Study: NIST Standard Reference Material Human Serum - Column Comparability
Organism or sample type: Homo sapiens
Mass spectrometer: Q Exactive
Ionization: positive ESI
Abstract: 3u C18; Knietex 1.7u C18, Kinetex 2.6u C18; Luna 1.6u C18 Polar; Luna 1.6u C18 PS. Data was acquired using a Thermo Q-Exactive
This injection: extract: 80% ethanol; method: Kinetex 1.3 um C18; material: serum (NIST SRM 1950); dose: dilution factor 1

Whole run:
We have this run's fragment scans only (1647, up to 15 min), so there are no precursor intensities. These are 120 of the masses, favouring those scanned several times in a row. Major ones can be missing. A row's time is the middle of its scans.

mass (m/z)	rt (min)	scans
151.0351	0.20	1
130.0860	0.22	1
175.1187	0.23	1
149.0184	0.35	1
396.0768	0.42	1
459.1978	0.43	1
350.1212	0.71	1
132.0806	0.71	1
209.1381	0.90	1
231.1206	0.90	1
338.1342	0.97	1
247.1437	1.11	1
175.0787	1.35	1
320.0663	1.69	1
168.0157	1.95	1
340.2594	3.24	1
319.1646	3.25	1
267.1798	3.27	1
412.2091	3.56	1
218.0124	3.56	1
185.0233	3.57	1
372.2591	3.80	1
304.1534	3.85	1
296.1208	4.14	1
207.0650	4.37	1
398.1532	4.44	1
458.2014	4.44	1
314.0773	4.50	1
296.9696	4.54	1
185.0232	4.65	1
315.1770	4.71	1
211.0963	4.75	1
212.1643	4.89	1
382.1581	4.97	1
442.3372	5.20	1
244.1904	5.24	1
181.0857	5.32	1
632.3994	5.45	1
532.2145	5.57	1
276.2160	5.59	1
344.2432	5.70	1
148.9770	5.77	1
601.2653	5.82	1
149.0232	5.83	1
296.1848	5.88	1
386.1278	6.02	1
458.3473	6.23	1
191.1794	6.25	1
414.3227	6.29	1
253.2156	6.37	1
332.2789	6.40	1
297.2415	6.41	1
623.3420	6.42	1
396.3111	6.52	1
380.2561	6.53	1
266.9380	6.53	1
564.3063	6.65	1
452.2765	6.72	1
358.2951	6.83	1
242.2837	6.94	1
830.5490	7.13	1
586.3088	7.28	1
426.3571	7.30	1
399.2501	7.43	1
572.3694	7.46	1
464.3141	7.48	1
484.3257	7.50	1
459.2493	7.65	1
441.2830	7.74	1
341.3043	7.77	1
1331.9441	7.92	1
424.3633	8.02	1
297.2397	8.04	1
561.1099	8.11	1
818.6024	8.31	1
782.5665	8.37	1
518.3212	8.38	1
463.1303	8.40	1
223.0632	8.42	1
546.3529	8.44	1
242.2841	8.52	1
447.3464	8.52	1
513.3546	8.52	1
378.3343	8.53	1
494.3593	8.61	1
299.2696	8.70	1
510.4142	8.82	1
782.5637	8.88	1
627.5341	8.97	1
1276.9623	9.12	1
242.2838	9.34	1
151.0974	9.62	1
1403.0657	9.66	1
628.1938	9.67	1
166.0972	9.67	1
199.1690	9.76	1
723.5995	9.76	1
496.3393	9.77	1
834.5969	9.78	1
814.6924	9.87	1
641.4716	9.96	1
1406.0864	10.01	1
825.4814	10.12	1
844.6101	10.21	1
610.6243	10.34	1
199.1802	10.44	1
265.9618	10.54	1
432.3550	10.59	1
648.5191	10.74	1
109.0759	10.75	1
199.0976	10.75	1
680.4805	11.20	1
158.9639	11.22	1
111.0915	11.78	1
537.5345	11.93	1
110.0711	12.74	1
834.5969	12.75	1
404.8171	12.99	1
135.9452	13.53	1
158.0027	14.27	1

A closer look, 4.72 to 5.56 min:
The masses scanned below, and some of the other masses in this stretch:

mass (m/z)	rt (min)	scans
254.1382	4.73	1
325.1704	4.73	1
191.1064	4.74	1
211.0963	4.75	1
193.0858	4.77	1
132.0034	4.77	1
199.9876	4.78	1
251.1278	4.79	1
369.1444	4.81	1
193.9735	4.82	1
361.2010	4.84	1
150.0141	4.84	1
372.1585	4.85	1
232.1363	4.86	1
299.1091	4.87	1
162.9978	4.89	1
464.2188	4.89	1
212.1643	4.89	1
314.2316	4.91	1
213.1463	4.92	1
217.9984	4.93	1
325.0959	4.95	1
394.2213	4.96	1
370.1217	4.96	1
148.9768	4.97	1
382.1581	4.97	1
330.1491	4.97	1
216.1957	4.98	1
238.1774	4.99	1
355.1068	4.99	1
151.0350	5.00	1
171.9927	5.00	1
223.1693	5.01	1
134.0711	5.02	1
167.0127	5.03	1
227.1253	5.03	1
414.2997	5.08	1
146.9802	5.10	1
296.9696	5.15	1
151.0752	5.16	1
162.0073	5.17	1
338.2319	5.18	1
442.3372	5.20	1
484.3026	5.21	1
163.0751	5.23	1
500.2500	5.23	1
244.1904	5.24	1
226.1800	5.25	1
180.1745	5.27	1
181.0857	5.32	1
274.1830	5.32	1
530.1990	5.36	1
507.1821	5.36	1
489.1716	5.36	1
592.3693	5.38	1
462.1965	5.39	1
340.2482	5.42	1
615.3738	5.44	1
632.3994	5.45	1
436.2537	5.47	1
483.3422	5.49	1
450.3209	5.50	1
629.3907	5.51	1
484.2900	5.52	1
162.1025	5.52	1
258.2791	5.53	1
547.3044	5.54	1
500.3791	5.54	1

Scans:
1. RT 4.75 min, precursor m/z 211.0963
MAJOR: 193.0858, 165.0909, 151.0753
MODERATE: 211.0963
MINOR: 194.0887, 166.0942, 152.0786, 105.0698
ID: [M+H]+ of C11H14O4; a weak lead is 3-(3,5-dimethoxyphenyl)propanoic acid, COc1cc(CCC(=O)O)cc(OC)c1 or something close to it. Confidence 0.51. Likely class: Phenylpropanoic acids.
Candidates for C11H14O4 [M+H]+, with the chance of each: 3-(3,5-dimethoxyphenyl)propanoic acid, COc1cc(CCC(=O)O)cc(OC)c1: 0.38; not listed: 0.62
Annotated peaks: m/z 211.0963 precursor; m/z 193.0858 C11H13O3+; m/z 165.0909 C10H13O2+; m/z 151.0753 C9H11O2+; m/z 105.0698 C8H9+

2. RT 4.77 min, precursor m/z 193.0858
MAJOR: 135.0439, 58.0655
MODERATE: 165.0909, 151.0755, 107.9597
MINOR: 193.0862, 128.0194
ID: Elutes with scan 1, and together they fit one molecule, C11H14O4, as [M+H]+ there and [M+H-H2O]+ here. That would make the ion C11H13O3+.
Candidates for C11H12O3 [M+H]+, with the chance of each: Piperonyl acetone, CC(=O)CCc1ccc2c(c1)OCO2: 0.23; Helional, CC(C=O)Cc1ccc2c(c1)OCO2: 0.14; not listed: 0.63
Annotated peaks: m/z 193.0862 precursor; m/z 165.0909 C10H13O2+; m/z 151.0755 C9H11O2+; m/z 135.0439 C8H7O2+

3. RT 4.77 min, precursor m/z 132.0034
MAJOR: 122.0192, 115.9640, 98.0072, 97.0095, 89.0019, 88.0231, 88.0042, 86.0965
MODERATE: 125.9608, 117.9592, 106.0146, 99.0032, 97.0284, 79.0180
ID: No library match. No confident formula.

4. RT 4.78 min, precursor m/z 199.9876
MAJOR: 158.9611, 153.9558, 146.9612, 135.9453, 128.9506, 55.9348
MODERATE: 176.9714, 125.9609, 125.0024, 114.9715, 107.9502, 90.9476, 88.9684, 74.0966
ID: Likely inorganic or metal-containing ion. Confidence 0.80.

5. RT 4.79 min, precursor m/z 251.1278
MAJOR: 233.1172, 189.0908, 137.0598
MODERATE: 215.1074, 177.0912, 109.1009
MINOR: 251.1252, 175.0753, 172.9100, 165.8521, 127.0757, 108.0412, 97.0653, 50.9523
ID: Composition C14H19O4+; not identified further. Confidence 1.00. Likely class: Benzopyrans.
Annotated peaks: m/z 251.1252 precursor; m/z 233.1172 C14H17O3+; m/z 215.1074 C14H15O2+; m/z 189.0908 C12H13O2+; m/z 177.0912 C11H13O2+; m/z 137.0598 C8H9O2+; m/z 109.1009 C8H13+

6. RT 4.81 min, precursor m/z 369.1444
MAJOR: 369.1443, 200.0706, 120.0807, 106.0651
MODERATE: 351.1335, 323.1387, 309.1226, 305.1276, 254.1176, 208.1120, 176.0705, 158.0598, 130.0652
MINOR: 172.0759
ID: C20H21N2O5+; most likely C20H20N2O5 as [M+H]+. No structure assigned. Confidence 0.99. Likely class: Carboxylic acids and derivatives.
Candidates for C20H20N2O5 [M+H]+, with the chance of each: O=C(O)CC(N=Cc1ccccc1)C(=O)NC(Cc1ccccc1)C(=O)O (in silico): 0.13; O=C(O)CC1NC(c2ccccc2)N(C(Cc2ccccc2)C(=O)O)C1=O (in silico): 0.05; not listed: 0.82
Annotated peaks: m/z 369.1443 precursor; m/z 351.1335 C20H19N2O4+; m/z 323.1387 C19H19N2O3+; m/z 309.1226 C18H17N2O3+; m/z 305.1276 C19H17N2O2+; m/z 254.1176 C16H16NO2+; m/z 208.1120 C15H14N+; m/z 200.0706 C12H10NO2+; m/z 176.0705 C10H10NO2+; m/z 172.0759 C11H10NO+; m/z 158.0598 C10H8NO+; m/z 130.0652 C9H8N+; m/z 120.0807 C8H10N+; m/z 106.0651 C7H8N+

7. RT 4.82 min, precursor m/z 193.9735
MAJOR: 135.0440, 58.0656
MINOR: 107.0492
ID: Likely inorganic or metal-containing ion. A better scan would help confirm this. Confidence 0.78.

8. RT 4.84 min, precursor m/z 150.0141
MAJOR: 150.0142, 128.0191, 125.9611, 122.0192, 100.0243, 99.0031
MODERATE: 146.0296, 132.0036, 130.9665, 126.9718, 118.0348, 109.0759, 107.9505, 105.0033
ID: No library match. No confident formula. Neutral losses: H2O to 132.0036, CO to 122.0192.

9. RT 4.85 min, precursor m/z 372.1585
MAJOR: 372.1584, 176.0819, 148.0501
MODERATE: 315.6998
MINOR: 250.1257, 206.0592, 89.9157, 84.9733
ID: [M+H]+ of C19H22ClN5O; best candidate, uncertain: Trazodone, O=c1n(CCCN2CCN(c3cccc(Cl)c3)CC2)nc2ccccn12. Confidence 0.62. Likely class: Diazinanes.
Candidates for C19H22ClN5O [M+H]+, with the chance of each: Trazodone, O=c1n(CCCN2CCN(c3cccc(Cl)c3)CC2)nc2ccccn12: 0.62; O=c1n(CCCN2CCN(c3ccc(Cl)cc3)CC2)nc2ccccn12: 0.05; O=c1c2cccn2cnn1CCCN1CCN(c2cccc(Cl)c2)CC1: 0.03; not listed: 0.30
Annotated peaks: m/z 372.1584 precursor; m/z 206.0592 C14H8NO+; m/z 176.0819 C9H10N3O+; m/z 148.0501 C7H6N3O+

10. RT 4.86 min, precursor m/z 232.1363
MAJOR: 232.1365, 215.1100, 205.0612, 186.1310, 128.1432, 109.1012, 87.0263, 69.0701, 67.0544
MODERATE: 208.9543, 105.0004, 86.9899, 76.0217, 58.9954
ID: [M+H]+ of C11H21NO2S; best candidate, uncertain: 2-heptyl-1,3-thiazolidine-4-carboxylic acid, CCCCCCCC1NC(C(=O)O)CS1. Confidence 0.51. Likely class: Carboxylic acids and derivatives.
Candidates for C11H21NO2S [M+H]+, with the chance of each: 2-heptyl-1,3-thiazolidine-4-carboxylic acid, CCCCCCCC1NC(C(=O)O)CS1: 0.51; 2-heptan-3-yl-1,3-thiazolidine-4-carboxylic acid, CCCCC(CC)C1NC(C(=O)O)CS1: 0.06; not listed: 0.43
Annotated peaks: m/z 232.1365 precursor; m/z 215.1100 C11H19O2S+; m/z 186.1310 C10H20NS+; m/z 128.1432 C8H18N+; m/z 109.1012 C8H13+; m/z 105.0004 C3H5O2S+; m/z 87.0263 C4H7S+; m/z 86.9899 C3H3OS+; m/z 76.0217 C2H6NS+; m/z 69.0701 C5H9+; m/z 67.0544 C5H7+; m/z 58.9954 C2H3S+

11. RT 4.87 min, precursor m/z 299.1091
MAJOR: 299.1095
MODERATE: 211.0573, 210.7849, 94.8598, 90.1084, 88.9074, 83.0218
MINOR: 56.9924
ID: Composition C12H20NaO7+; not identified further. Another ion of the same compound would help confirm this.

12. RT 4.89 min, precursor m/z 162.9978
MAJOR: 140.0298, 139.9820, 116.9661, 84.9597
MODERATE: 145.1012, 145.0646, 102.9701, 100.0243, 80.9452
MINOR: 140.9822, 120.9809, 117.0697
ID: Likely inorganic or metal-containing ion. Confidence 0.80.

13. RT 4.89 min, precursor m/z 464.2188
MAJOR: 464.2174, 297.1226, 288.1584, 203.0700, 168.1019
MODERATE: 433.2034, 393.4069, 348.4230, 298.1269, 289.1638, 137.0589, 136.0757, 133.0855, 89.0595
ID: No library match. No confident formula. Small ions: 136.0757 C8H10NO+, 89.0595 C4H9O2+.

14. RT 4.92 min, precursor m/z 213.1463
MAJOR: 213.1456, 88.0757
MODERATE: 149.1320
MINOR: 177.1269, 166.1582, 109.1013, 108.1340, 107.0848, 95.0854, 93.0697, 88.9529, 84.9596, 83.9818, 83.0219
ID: Composition C10H22NaO3+; not identified further. Another ion of the same compound would help confirm this.

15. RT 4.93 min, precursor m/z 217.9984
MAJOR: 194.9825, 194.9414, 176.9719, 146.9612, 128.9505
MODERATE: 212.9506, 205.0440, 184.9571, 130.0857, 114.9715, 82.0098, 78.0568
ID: Likely inorganic or metal-containing ion. Confidence 0.80.

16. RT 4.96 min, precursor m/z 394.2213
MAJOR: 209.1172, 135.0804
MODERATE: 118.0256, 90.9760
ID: Likely Bisphenol A bis(2,3-dihydroxypropyl) ether, CC(C)(c1ccc(OCC(O)CO)cc1)c1ccc(OCC(O)CO)cc1 (C21H28O6, [M+NH4]+). Confidence 0.89. Likely class: Benzene and substituted derivatives.
Candidates for C21H28O6 [M+NH4]+, with the chance of each: Bisphenol A bis(2,3-dihydroxypropyl) ether, CC(C)(c1ccc(OCC(O)CO)cc1)c1ccc(OCC(O)CO)cc1: 0.89; not listed: 0.11
Annotated peaks: m/z 209.1172 C12H17O3+; m/z 135.0804 C9H11O+

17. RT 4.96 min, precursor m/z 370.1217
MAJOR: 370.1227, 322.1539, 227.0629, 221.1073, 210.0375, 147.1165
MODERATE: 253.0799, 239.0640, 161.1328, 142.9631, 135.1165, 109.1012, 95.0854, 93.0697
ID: C19H20N3O3S+; most likely C19H19N3O3S as [M+H]+. No structure assigned. Confidence 0.86.
Candidates for C19H19N3O3S [M+H]+, with the chance of each: O=C(O)C[N+]1([O-])CCN(C2=Nc3ccccc3Sc3ccccc32)CC1 (in silico): 0.19; not listed: 0.81
Annotated peaks: m/z 370.1227 precursor; m/z 322.1539 C19H20N3O2+; m/z 253.0799 C15H13N2S+; m/z 239.0640 C14H11N2S+; m/z 227.0629 C13H11N2S+; m/z 221.1073 C15H13N2+; m/z 210.0375 C13H8NS+; m/z 147.1165 C11H15+; m/z 135.1165 C10H15+; m/z 109.1012 C8H13+; m/z 95.0854 C7H11+; m/z 93.0697 C7H9+

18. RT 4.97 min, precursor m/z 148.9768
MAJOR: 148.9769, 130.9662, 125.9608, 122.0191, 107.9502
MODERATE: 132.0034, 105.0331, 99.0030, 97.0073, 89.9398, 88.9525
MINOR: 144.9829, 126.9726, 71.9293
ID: Likely inorganic or metal-containing ion. Confidence 0.80.

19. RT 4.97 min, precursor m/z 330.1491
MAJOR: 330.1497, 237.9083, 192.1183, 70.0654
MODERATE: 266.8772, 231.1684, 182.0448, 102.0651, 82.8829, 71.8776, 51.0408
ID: [M+H]+ of C19H20FNO3; best candidate, uncertain: Paroxetine, Fc1ccc(C2CCNCC2COc2ccc3c(c2)OCO3)cc1.

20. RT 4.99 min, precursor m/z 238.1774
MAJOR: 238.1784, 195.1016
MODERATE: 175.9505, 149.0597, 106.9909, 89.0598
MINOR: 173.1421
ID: Composition C12H25NNaO2+; not identified further. Another ion of the same compound would help confirm this.

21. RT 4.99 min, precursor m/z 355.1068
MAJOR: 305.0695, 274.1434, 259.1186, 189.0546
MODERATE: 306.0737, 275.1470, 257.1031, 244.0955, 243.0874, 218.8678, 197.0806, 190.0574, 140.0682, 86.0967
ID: C14H19N4O5S+; most likely C14H18N4O5S as [M+H]+. No structure assigned. A better scan would help confirm this. Confidence 0.90.
Annotated peaks: m/z 305.0695 C13H13N4O3S+; m/z 274.1434 C14H18N4O2+•; m/z 259.1186 C13H15N4O2+; m/z 257.1031 C13H13N4O2+; m/z 244.0955 C12H12N4O2+•; m/z 243.0874 C12H11N4O2+; m/z 197.0806 C10H13O4+; m/z 189.0546 C11H9O3+; m/z 86.0967 C5H12N+

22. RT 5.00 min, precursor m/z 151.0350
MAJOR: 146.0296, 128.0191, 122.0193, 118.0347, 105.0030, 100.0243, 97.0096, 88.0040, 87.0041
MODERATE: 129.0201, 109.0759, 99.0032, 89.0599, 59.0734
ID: Likely magnesium adduct ion: MgC5H7N2O2+. Confidence 0.81.

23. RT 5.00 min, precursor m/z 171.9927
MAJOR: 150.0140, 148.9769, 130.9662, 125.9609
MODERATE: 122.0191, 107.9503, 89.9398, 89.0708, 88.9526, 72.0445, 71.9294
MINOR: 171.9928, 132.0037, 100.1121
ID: Likely inorganic or metal-containing ion. Confidence 0.80.

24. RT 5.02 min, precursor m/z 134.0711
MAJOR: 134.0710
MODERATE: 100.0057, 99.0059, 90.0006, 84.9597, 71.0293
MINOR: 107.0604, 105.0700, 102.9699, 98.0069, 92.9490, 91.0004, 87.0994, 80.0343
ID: Tentative composition C7H8N3+. This spectrum alone may not be enough to confirm it.

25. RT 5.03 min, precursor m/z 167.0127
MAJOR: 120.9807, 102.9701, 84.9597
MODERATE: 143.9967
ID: Likely inorganic or metal-containing ion. Confidence 0.80.

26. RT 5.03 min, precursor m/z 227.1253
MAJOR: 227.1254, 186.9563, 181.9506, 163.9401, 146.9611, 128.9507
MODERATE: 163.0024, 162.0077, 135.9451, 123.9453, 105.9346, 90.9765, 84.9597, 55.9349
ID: Likely inorganic or metal-containing ion. Confidence 0.80.

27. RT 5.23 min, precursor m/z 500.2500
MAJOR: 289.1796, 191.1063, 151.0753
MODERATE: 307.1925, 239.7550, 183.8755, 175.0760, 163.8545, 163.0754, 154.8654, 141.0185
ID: C24H38NO10+; most likely C24H34O10 as [M+NH4]+. No structure assigned. Confidence 0.85.
Annotated peaks: m/z 289.1796 C18H25O3+; m/z 191.1063 C12H15O2+; m/z 175.0760 C11H11O2+; m/z 163.0754 C10H11O2+; m/z 151.0753 C9H11O2+; m/z 141.0185 C6H5O4+

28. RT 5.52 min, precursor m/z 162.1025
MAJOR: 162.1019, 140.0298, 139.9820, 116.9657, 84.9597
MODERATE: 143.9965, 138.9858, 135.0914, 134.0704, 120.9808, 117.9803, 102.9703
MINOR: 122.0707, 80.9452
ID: Likely inorganic or metal-containing ion. Confidence 0.80.

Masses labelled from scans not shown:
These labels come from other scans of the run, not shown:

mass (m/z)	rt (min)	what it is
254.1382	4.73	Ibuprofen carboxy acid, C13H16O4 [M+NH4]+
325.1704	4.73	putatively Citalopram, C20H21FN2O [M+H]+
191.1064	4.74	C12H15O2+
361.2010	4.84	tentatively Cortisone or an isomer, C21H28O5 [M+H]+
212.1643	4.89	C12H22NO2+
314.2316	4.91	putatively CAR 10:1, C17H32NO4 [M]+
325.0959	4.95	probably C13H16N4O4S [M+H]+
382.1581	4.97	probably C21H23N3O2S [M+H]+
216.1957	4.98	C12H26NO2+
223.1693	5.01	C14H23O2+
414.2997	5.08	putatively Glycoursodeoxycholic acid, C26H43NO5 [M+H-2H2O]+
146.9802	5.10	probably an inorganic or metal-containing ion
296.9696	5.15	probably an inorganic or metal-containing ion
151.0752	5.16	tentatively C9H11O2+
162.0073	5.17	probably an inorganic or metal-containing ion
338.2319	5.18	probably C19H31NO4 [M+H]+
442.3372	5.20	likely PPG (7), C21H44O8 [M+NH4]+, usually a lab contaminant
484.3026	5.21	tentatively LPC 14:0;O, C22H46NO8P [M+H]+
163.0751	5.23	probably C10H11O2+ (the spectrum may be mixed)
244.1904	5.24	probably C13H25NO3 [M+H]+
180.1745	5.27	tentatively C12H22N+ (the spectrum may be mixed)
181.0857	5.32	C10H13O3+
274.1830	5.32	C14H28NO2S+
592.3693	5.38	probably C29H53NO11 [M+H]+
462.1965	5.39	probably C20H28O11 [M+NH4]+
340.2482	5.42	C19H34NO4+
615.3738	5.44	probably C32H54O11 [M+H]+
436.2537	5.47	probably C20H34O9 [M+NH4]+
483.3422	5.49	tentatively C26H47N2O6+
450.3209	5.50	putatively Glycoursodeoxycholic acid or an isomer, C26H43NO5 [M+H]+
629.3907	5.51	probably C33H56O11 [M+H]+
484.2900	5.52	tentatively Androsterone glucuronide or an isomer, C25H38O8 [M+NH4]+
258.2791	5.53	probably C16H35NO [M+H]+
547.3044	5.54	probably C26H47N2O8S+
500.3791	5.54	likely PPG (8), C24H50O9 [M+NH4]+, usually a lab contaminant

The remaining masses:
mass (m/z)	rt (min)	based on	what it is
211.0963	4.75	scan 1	tentatively 3-(3,5-dimethoxyphenyl)propanoic acid or an isomer, C11H14O4 [M+H]+
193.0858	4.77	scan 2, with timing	probably [M+H-H2O]+ of the molecule that gives 211.0963 (tentatively 3-(3,5-dimethoxyphenyl)propanoic acid or an isomer)
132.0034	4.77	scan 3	unknown
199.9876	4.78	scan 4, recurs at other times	probably an inorganic or metal-containing ion (perhaps background, or a peak's tail)
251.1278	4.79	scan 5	C14H19O4+
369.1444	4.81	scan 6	probably C20H20N2O5 [M+H]+
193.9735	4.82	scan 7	probably an inorganic or metal-containing ion
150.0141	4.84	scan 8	unknown
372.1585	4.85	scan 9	tentatively Trazodone, C19H22ClN5O [M+H]+
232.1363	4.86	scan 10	tentatively 2-heptyl-1,3-thiazolidine-4-carboxylic acid, C11H21NO2S [M+H]+
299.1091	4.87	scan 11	probably C12H20NaO7+
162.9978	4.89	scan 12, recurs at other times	probably an inorganic or metal-containing ion (perhaps background, or a peak's tail)
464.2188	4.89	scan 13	unknown
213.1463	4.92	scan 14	probably C10H22NaO3+
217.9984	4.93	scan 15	probably an inorganic or metal-containing ion
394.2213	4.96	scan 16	likely Bisphenol A bis(2,3-dihydroxypropyl) ether, C21H28O6 [M+NH4]+, usually a lab contaminant
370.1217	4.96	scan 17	probably C19H19N3O3S [M+H]+
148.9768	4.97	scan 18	probably an inorganic or metal-containing ion
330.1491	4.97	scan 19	tentatively Paroxetine, C19H20FNO3 [M+H]+
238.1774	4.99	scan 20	probably C12H25NNaO2+
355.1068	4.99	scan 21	probably C14H18N4O5S [M+H]+
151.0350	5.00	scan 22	probably a magnesium adduct ion
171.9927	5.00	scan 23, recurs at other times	probably an inorganic or metal-containing ion (perhaps background, or a peak's tail)
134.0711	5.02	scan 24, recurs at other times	tentatively C7H8N3+ (perhaps background, or a peak's tail)
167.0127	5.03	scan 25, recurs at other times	probably an inorganic or metal-containing ion (perhaps background, or a peak's tail)
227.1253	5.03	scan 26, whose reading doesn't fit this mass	unknown
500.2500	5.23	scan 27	probably C24H34O10 [M+NH4]+
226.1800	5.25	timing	probably [M+H-H2O]+ of the molecule that gives 244.1904 (C13H25NO3)
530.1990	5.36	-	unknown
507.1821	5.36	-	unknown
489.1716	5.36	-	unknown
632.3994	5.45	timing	probably [M+NH4]+ of the molecule that gives 615.3738 (C32H54O11)
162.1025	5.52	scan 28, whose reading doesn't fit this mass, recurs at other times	unknown (perhaps background, or a peak's tail)

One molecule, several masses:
- At 4.75 min, 2 masses probably come from one molecule, tentatively 3-(3,5-dimethoxyphenyl)propanoic acid or an isomer (C11H14O4): 211.0963 [M+H]+ and 193.0858 [M+H-H2O]+.
- At 5.24 min, 2 masses probably come from one molecule, C13H25NO3: 244.1904 [M+H]+ and 226.1800 [M+H-H2O]+.
- At 5.44 min, 2 masses probably come from one molecule, C32H54O11: 615.3738 [M+H]+ and 632.3994 [M+NH4]+.